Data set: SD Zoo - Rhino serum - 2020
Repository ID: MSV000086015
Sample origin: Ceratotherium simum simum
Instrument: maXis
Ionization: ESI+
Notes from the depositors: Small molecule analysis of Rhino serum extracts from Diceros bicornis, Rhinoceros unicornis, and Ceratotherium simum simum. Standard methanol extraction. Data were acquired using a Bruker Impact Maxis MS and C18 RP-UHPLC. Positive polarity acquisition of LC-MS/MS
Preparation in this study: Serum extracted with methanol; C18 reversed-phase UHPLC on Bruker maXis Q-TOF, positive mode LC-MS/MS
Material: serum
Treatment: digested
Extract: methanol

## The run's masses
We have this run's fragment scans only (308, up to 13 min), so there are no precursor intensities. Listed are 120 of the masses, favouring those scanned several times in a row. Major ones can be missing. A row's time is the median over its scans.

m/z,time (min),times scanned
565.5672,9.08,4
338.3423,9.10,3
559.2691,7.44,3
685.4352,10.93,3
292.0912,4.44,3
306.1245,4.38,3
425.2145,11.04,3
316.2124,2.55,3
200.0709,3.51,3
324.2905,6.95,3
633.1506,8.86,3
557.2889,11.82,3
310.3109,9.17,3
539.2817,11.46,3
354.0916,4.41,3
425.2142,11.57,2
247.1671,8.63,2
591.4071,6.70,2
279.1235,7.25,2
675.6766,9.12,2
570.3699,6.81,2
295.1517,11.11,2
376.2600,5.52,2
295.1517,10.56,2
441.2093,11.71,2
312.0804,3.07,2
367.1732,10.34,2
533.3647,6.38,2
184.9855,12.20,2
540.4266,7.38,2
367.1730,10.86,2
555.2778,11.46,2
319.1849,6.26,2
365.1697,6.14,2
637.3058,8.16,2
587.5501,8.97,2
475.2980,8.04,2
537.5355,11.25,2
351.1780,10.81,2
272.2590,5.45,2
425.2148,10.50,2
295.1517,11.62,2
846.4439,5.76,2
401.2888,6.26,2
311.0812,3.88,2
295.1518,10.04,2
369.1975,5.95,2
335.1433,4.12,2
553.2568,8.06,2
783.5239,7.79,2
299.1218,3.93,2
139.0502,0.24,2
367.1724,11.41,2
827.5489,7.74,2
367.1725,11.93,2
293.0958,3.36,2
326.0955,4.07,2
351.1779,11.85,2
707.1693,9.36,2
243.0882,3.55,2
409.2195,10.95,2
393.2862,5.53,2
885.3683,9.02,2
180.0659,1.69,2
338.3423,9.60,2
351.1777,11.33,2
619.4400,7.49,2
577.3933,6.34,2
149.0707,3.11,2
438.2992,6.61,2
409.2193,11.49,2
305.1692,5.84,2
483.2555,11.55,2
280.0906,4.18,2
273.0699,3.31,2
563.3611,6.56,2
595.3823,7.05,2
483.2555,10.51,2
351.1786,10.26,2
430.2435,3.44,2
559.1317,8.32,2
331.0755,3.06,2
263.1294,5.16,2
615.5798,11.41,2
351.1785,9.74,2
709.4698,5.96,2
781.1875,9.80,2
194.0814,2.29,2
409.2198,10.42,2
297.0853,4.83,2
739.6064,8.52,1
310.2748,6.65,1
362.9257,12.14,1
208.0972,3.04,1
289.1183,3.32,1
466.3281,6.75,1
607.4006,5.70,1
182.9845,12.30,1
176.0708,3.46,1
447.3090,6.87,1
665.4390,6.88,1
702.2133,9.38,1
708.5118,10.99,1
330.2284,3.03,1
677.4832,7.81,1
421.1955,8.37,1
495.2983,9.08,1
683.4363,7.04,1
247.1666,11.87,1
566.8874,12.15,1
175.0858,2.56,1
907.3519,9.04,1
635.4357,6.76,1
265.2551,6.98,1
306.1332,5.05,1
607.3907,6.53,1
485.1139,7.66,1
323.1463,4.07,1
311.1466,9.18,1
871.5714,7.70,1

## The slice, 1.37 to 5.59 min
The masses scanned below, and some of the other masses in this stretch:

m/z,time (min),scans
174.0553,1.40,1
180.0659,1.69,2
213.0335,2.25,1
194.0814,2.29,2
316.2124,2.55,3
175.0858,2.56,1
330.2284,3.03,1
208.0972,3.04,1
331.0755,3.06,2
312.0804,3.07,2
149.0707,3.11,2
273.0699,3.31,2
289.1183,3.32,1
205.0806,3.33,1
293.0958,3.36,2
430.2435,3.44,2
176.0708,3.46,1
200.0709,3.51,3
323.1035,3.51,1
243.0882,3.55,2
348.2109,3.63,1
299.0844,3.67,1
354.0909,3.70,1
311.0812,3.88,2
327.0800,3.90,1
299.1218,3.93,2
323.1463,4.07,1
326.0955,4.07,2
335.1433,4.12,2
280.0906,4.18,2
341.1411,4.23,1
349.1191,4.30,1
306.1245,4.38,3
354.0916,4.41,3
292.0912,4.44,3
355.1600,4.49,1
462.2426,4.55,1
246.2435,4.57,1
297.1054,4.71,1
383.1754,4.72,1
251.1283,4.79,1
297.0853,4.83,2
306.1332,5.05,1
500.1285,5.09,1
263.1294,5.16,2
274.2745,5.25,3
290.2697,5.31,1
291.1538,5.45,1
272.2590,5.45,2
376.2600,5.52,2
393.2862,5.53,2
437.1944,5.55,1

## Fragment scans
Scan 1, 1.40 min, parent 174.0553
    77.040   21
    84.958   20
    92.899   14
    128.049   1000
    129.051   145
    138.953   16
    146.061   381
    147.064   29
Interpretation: Tentatively 2-quinolinecarboxylic acid, O=C(O)c1ccc2ccccc2n1 (C10H7NO2, [M+H]+).
Peak formulas, by exact mass: 128.049 C9H6N+ (loss of CH2O2); 146.061 C9H8NO+ (loss of CO)
Chance of each structure for C10H7NO2 [M+H]+: 2-quinolinecarboxylic acid, O=C(O)c1ccc2ccccc2n1, p=0.64; something else, p=0.36

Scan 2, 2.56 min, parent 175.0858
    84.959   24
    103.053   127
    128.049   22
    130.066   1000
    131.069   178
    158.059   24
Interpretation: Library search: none. Formula: undetermined. Low-mass fragments fit 130.066 C9H8N+, 103.053 C8H7+.

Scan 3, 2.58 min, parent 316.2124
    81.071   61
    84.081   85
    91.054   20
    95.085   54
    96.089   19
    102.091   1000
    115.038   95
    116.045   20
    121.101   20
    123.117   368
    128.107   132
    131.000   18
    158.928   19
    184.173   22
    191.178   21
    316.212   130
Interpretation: Ion C16H30NO5+, likely [M+H]+ of C16H29NO5; structure open. Class: Fatty Acyls.
Peak formulas, by exact mass: 81.071 C6H9+; 84.081 C5H10N+; 95.085 C7H11+; 102.091 C5H12NO+; 115.038 C5H7O3+; 123.117 C9H15+; 128.107 C7H14NO+; 316.212 precursor
Chance of each structure for C16H29NO5 [M+H]+: COC(=O)CCC(=O)OCCN1C(C)(C)CC(O)CC1(C)C, p=0.11; CC1(C)CC(OC(=O)CCCC(=O)O)CC(C)(C)N1CCO (in silico), p=0.03; COC(=O)CCC(=O)OC1CC(C)(C)N(CCO)C(C)(C)C1 (in silico), p=0.03; something else, p=0.83

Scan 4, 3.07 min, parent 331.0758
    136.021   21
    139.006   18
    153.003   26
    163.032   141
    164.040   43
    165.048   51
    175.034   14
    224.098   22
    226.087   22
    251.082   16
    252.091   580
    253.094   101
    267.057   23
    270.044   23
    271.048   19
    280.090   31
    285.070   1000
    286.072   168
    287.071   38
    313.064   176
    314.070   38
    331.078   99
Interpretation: Ion formula probably C16H15N2O4S+.
Peak formulas, by exact mass: 163.032 C8H7N2S+; 165.048 C8H9N2S+; 285.070 C15H13N2O2S+ (loss of CH2O2); 313.064 C16H13N2O3S+ (loss of H2O); 331.078 precursor

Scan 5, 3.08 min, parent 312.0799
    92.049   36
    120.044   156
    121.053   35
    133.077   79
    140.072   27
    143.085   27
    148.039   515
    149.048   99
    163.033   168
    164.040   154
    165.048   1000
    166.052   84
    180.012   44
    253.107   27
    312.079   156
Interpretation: Ion formula probably C16H14N3O2S+.
Peak formulas, by exact mass: 120.044 C7H6NO+; 133.077 C8H9N2+; 148.039 C8H6NO2+; 164.040 C8H8N2S+•; 165.048 C8H9N2S+; 180.012 C8H6NO2S+; 312.079 precursor

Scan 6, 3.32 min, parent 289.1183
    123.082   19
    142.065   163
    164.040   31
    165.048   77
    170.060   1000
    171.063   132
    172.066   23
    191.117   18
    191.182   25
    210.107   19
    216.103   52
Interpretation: Ion formula probably C15H17N2O4+. Another ion of the same compound would help confirm this.
Peak formulas, by exact mass: 142.065 C10H8N+; 170.060 C11H8NO+

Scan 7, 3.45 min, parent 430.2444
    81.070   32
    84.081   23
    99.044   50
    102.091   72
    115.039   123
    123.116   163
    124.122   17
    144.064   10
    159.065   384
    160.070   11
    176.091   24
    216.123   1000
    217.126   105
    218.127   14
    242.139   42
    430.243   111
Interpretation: Likely COC(=O)CCC(=O)OCCN1C(C)(C)CC(OC(=O)CCC(=O)OC)CC1(C)C (C21H35NO8, [M+H]+). Class: Carboxylic acids and derivatives.
Peak formulas, by exact mass: 99.044 C5H7O2+; 102.091 C5H12NO+; 115.039 C5H7O3+; 123.116 C9H15+; 159.065 C7H11O4+; 216.123 C10H18NO4+; 242.139 C12H20NO4+; 430.243 precursor
Chance of each structure for C21H35NO8 [M+H]+: COC(=O)CCC(=O)OCCN1C(C)(C)CC(OC(=O)CCC(=O)OC)CC1(C)C, p=0.78; something else, p=0.22

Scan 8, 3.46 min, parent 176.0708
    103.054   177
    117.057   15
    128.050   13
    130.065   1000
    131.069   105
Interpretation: Likely Indole-3-acetic acid, O=C(O)Cc1c[nH]c2ccccc12 (C10H9NO2, [M+H]+).
Peak formulas, by exact mass: 103.054 C8H7+ (loss of C2H3NO2); 130.065 C9H8N+ indolylmethyl (quinolinium)
Chance of each structure for C10H9NO2 [M+H]+: Indole-3-acetic acid, O=C(O)Cc1c[nH]c2ccccc12, p=0.71; something else, p=0.29

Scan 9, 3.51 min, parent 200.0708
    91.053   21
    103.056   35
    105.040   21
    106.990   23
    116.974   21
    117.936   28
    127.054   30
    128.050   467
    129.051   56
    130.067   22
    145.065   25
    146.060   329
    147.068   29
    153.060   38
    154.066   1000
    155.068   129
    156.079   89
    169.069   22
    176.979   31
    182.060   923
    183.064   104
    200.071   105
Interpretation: Likely 3-quinolin-2-ylprop-2-enoic acid, O=C(O)C=Cc1ccc2ccccc2n1 (C12H9NO2, [M+H]+).
Peak formulas, by exact mass: 128.050 C9H6N+ (loss of C3H4O2); 146.060 C9H8NO+ (loss of C3H2O); 154.066 C11H8N+ (loss of CH2O2); 182.060 C12H8NO+ (loss of H2O); 200.071 precursor
Chance of each structure for C12H9NO2 [M+H]+: 3-quinolin-2-ylprop-2-enoic acid, O=C(O)C=Cc1ccc2ccccc2n1, p=0.74; something else, p=0.26

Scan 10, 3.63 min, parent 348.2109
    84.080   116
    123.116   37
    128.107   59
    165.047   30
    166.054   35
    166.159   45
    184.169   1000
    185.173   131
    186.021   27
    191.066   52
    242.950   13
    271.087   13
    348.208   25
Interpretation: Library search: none. Formula candidates: C19H30N3OS+ 0.54. Top candidate: [M+H]+ of C19H29N3OS. Assuming C19H30N3OS+: fragment formulas: 184.169 C11H22NO+, 166.159 C11H20N+, 128.107 C7H14NO+, 84.080 C5H10N+.

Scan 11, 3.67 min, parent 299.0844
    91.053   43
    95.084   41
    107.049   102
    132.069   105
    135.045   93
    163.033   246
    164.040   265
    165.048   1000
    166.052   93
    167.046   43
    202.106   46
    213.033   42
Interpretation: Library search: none. Formula candidates: C16H15N2O2S+ 0.11.

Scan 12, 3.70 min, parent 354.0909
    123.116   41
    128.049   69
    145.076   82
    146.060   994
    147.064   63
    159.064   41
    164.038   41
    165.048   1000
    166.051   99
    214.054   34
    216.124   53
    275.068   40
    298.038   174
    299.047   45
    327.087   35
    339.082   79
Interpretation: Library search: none. Formula candidates: C18H16N3O3S+ 0.64. Assuming C18H16N3O3S+: peaks explained: 299.047 C15H11N2O3S+, 165.048 C8H9N2S+, 146.060 C9H8NO+, 145.076 C9H9N2+, 128.049 C9H6N+.

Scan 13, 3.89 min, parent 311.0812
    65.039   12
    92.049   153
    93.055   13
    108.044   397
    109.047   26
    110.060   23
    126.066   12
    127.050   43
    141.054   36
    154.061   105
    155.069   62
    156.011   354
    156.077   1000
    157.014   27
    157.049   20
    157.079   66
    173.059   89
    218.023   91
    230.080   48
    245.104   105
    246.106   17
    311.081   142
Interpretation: Likely Sulfadimethoxine, COc1cc(NS(=O)(=O)c2ccc(N)cc2)nc(OC)n1 (C12H14N4O4S, [M+H]+). Class: Benzene and substituted derivatives.
Peak formulas, by exact mass: 92.049 C6H6N+; 108.044 C6H6NO+; 127.050 C5H7N2O2+; 154.061 C6H8N3O2+; 156.011 C6H6NO2S+; 156.077 C6H10N3O2+; 218.023 C6H8N3O4S+ (loss of C6H7N); 245.104 C12H13N4O2+ (loss of H2O2S); 311.081 precursor
Chance of each structure for C12H14N4O4S [M+H]+: Sulfadimethoxine, COc1cc(NS(=O)(=O)c2ccc(N)cc2)nc(OC)n1, p=0.79; sulphamoprine, COc1cc(OC)nc(NS(=O)(=O)c2ccc(N)cc2)n1, p=0.09; Sulfadoxine, COc1ncnc(NS(=O)(=O)c2ccc(N)cc2)c1OC, p=0.05; something else, p=0.07

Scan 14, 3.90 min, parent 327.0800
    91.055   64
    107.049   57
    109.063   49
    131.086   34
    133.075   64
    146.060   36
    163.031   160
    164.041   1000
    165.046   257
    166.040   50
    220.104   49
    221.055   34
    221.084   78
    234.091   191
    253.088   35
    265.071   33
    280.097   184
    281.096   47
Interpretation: The ion at 164.041 would be the monomer if this is a proton-bound dimer. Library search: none. Formula candidates: C17H15N2O3S+ 0.49. Low-mass fragments fit 133.075 C8H9N2+, 107.049 C7H7O+, 91.055 C7H7+.

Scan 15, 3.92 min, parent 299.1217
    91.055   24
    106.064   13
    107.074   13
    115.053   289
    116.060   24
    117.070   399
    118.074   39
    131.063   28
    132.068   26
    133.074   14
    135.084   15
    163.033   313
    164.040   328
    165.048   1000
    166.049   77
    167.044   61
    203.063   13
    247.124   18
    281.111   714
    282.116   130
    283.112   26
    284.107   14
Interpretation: Tentatively Cc1ccc2nc(SCC(C)(O)c3ccccc3)[nH]c2c1 (C17H18N2OS, [M+H]+). Class: Benzimidazoles.
Peak formulas, by exact mass: 115.053 C9H7+; 117.070 C9H9+; 163.033 C8H7N2S+; 164.040 C8H8N2S+•; 165.048 C8H9N2S+; 281.111 C17H17N2S+ (loss of H2O)
Chance of each structure for C17H18N2OS [M+H]+: Cc1ccc2nc(SCC(C)(O)c3ccccc3)[nH]c2c1, p=0.64; something else, p=0.36

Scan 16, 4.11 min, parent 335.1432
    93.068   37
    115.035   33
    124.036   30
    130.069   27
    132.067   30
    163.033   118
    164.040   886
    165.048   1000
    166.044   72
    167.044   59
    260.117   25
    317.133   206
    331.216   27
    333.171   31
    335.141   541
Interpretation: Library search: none. Formula candidates: C17H23N2O3S+ 0.63. Top candidate: [M+H]+ of C17H22N2O3S. Assuming C17H23N2O3S+: peaks explained: 317.133 C17H21N2O2S+, 165.048 C8H9N2S+, 163.033 C8H7N2S+. Precursor loses H2O to 317.133.

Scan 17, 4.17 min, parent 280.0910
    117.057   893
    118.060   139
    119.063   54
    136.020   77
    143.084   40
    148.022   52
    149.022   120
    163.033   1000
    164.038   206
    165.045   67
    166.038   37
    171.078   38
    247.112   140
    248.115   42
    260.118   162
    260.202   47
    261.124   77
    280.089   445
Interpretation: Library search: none. Formula candidates: C16H14N3S+ 0.24.

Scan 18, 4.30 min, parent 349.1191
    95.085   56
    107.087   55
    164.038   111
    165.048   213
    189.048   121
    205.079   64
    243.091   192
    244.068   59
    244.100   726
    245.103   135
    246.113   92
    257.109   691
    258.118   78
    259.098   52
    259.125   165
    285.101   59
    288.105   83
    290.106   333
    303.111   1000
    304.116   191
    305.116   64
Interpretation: Ion formula probably C20H17N2O4+.
Peak formulas, by exact mass: 243.091 C17H11N2+; 244.100 C17H12N2+•; 285.101 C19H13N2O+ (loss of CH2O2 + H2O); 290.106 C18H14N2O2+•; 303.111 C19H15N2O2+ (loss of CH2O2)

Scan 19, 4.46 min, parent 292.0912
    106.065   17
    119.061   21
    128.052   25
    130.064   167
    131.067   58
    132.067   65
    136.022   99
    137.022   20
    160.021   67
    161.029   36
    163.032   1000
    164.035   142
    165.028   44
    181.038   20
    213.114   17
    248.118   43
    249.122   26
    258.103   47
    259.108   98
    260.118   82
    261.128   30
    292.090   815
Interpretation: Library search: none. Formula candidates: C17H14N3S+ 0.26.

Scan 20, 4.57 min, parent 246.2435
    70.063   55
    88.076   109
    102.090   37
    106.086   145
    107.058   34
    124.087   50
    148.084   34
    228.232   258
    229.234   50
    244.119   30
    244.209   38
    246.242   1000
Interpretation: The ion is C14H32NO2+. This scan alone may not settle the call.
Peak formulas, by exact mass: 228.232 C14H30NO+ (loss of H2O); 246.242 precursor

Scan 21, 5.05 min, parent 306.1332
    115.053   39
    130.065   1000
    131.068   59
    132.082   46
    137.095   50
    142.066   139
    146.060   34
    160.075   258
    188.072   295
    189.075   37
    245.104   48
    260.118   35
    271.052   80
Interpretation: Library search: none. Formula: undetermined. Precursor loses C6H10O4 to 160.075. Low-mass fragments fit 130.065 C9H8N+.

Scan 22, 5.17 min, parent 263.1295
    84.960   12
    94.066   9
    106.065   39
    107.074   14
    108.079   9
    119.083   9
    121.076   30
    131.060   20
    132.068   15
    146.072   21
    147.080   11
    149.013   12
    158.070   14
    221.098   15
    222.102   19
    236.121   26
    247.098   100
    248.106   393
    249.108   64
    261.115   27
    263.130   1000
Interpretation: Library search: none. Formula candidates: C16H15N4+ 0.52. Top candidate: [M+H]+ of C16H14N4. Assuming C16H15N4+: fragment formulas: 247.098 C15H11N4+, 222.102 C14H12N3+, 131.060 C8H7N2+, 121.076 C7H9N2+, 106.065 C7H8N+.

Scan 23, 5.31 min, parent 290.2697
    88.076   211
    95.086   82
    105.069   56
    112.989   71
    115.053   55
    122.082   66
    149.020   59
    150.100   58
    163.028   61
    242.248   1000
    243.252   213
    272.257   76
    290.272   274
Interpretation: Ion formula probably C16H36NO3+. The call may need more than this one scan.
Peak formulas, by exact mass: 88.076 C4H10NO+; 95.086 C7H11+; 242.248 C15H32NO+ (loss of CH4O2); 272.257 C16H34NO2+ (loss of H2O); 290.272 precursor
Chance of each structure for C16H35NO3 [M+H]+: N,N-bis(2-hydroxyethyl)dodecan-1-amine oxide, CCCCCCCCCCCC[N+]([O-])(CCO)CCO, p=0.39; something else, p=0.61

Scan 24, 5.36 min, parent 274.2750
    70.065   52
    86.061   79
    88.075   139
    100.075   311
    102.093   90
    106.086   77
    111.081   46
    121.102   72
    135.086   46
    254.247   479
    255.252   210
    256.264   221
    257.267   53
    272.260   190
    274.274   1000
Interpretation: The ion is C16H36NO2+.

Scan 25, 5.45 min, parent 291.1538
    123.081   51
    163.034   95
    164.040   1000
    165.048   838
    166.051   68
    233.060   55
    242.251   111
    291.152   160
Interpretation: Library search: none. Formula candidates: C16H23N2OS+ 0.40. Low-mass fragments fit 123.081 C8H11O+.

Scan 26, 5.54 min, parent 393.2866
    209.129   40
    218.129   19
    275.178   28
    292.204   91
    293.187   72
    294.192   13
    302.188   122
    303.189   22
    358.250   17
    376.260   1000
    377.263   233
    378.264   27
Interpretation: Tentatively CC(C)(C)C(=O)Nc1cc(NC(=O)C(C)(C)C)cc(NC(=O)C(C)(C)C)c1 (C21H33N3O3, [M+NH4]+). Class: Benzene and substituted derivatives.
Peak formulas, by exact mass: 209.129 C11H17N2O2+; 302.188 C19H26O3+•; 376.260 C21H34N3O3+ (loss of NH3)
Chance of each structure for C21H33N3O3 [M+NH4]+: CC(C)(C)C(=O)Nc1cc(NC(=O)C(C)(C)C)cc(NC(=O)C(C)(C)C)c1, p=0.67; N-[3,5-bis(2-methylbutanoylamino)phenyl]-2-methylbutanamide, CCC(C)C(=O)Nc1cc(NC(=O)C(C)CC)cc(NC(=O)C(C)CC)c1, p=0.05; something else, p=0.28

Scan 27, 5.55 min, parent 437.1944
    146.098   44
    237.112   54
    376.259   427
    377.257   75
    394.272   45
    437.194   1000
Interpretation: Ion formula probably C24H30NaO6+.

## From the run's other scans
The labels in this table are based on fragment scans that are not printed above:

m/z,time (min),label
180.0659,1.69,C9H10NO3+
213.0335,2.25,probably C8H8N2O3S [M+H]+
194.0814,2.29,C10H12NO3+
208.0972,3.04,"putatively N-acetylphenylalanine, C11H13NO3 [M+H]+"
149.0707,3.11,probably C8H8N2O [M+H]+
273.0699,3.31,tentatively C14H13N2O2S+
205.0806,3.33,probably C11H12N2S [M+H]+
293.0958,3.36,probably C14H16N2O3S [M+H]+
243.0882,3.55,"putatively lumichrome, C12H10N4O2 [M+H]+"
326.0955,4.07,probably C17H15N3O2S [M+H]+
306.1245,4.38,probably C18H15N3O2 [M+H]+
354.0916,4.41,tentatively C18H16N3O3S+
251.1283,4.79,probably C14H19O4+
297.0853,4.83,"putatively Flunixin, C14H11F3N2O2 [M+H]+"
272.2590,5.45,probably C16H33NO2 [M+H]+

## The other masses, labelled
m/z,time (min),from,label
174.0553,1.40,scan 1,"tentatively 2-quinolinecarboxylic acid, C10H7NO2 [M+H]+"
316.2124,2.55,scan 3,probably C16H29NO5 [M+H]+
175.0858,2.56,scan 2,no label
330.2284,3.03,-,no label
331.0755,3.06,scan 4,tentatively C16H15N2O4S+
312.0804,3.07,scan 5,tentatively C16H14N3O2S+
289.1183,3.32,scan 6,tentatively C15H17N2O4+
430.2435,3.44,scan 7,"likely COC(=O)CCC(=O)OCCN1C(C)(C)CC(OC(=O)CCC(=O)OC)CC1(C)C, C21H35NO8 [M+H]+, usually a lab contaminant"
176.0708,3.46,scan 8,"likely Indole-3-acetic acid, C10H9NO2 [M+H]+"
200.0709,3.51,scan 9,"likely 3-quinolin-2-ylprop-2-enoic acid, C12H9NO2 [M+H]+"
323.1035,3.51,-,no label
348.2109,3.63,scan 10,no label
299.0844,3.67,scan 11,no label
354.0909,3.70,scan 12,no label
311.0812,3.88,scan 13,"likely Sulfadimethoxine, C12H14N4O4S [M+H]+, often an added standard"
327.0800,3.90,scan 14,no label
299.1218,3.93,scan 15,"tentatively Cc1ccc2nc(SCC(C)(O)c3ccccc3)[nH]c2c1, C17H18N2OS [M+H]+"
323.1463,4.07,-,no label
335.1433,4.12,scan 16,no label
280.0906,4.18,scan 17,no label
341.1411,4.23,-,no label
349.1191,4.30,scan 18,tentatively C20H17N2O4+
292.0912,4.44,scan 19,no label
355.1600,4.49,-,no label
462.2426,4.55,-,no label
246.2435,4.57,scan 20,probably C14H32NO2+
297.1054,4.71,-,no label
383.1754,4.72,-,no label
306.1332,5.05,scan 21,no label
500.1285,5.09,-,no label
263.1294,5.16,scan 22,no label
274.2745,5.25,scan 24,probably C16H36NO2+
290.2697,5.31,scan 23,tentatively C16H36NO3+
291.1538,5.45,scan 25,no label
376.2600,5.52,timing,"probably [M+H]+ of the molecule that gives 393.2862 (C21H33N3O3), usually a lab contaminant"
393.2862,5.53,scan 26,"tentatively CC(C)(C)C(=O)Nc1cc(NC(=O)C(C)(C)C)cc(NC(=O)C(C)(C)C)c1, C21H33N3O3 [M+NH4]+, usually a lab contaminant"
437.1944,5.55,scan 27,tentatively C24H30NaO6+

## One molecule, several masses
- At 5.53 min, 2 masses probably come from one molecule, tentatively CC(C)(C)C(=O)Nc1cc(NC(=O)C(C)(C)C)cc(NC(=O)C(C)(C)C)c1 (C21H33N3O3), usually a lab contaminant: 393.2862 [M+NH4]+ and 376.2600 [M+H]+.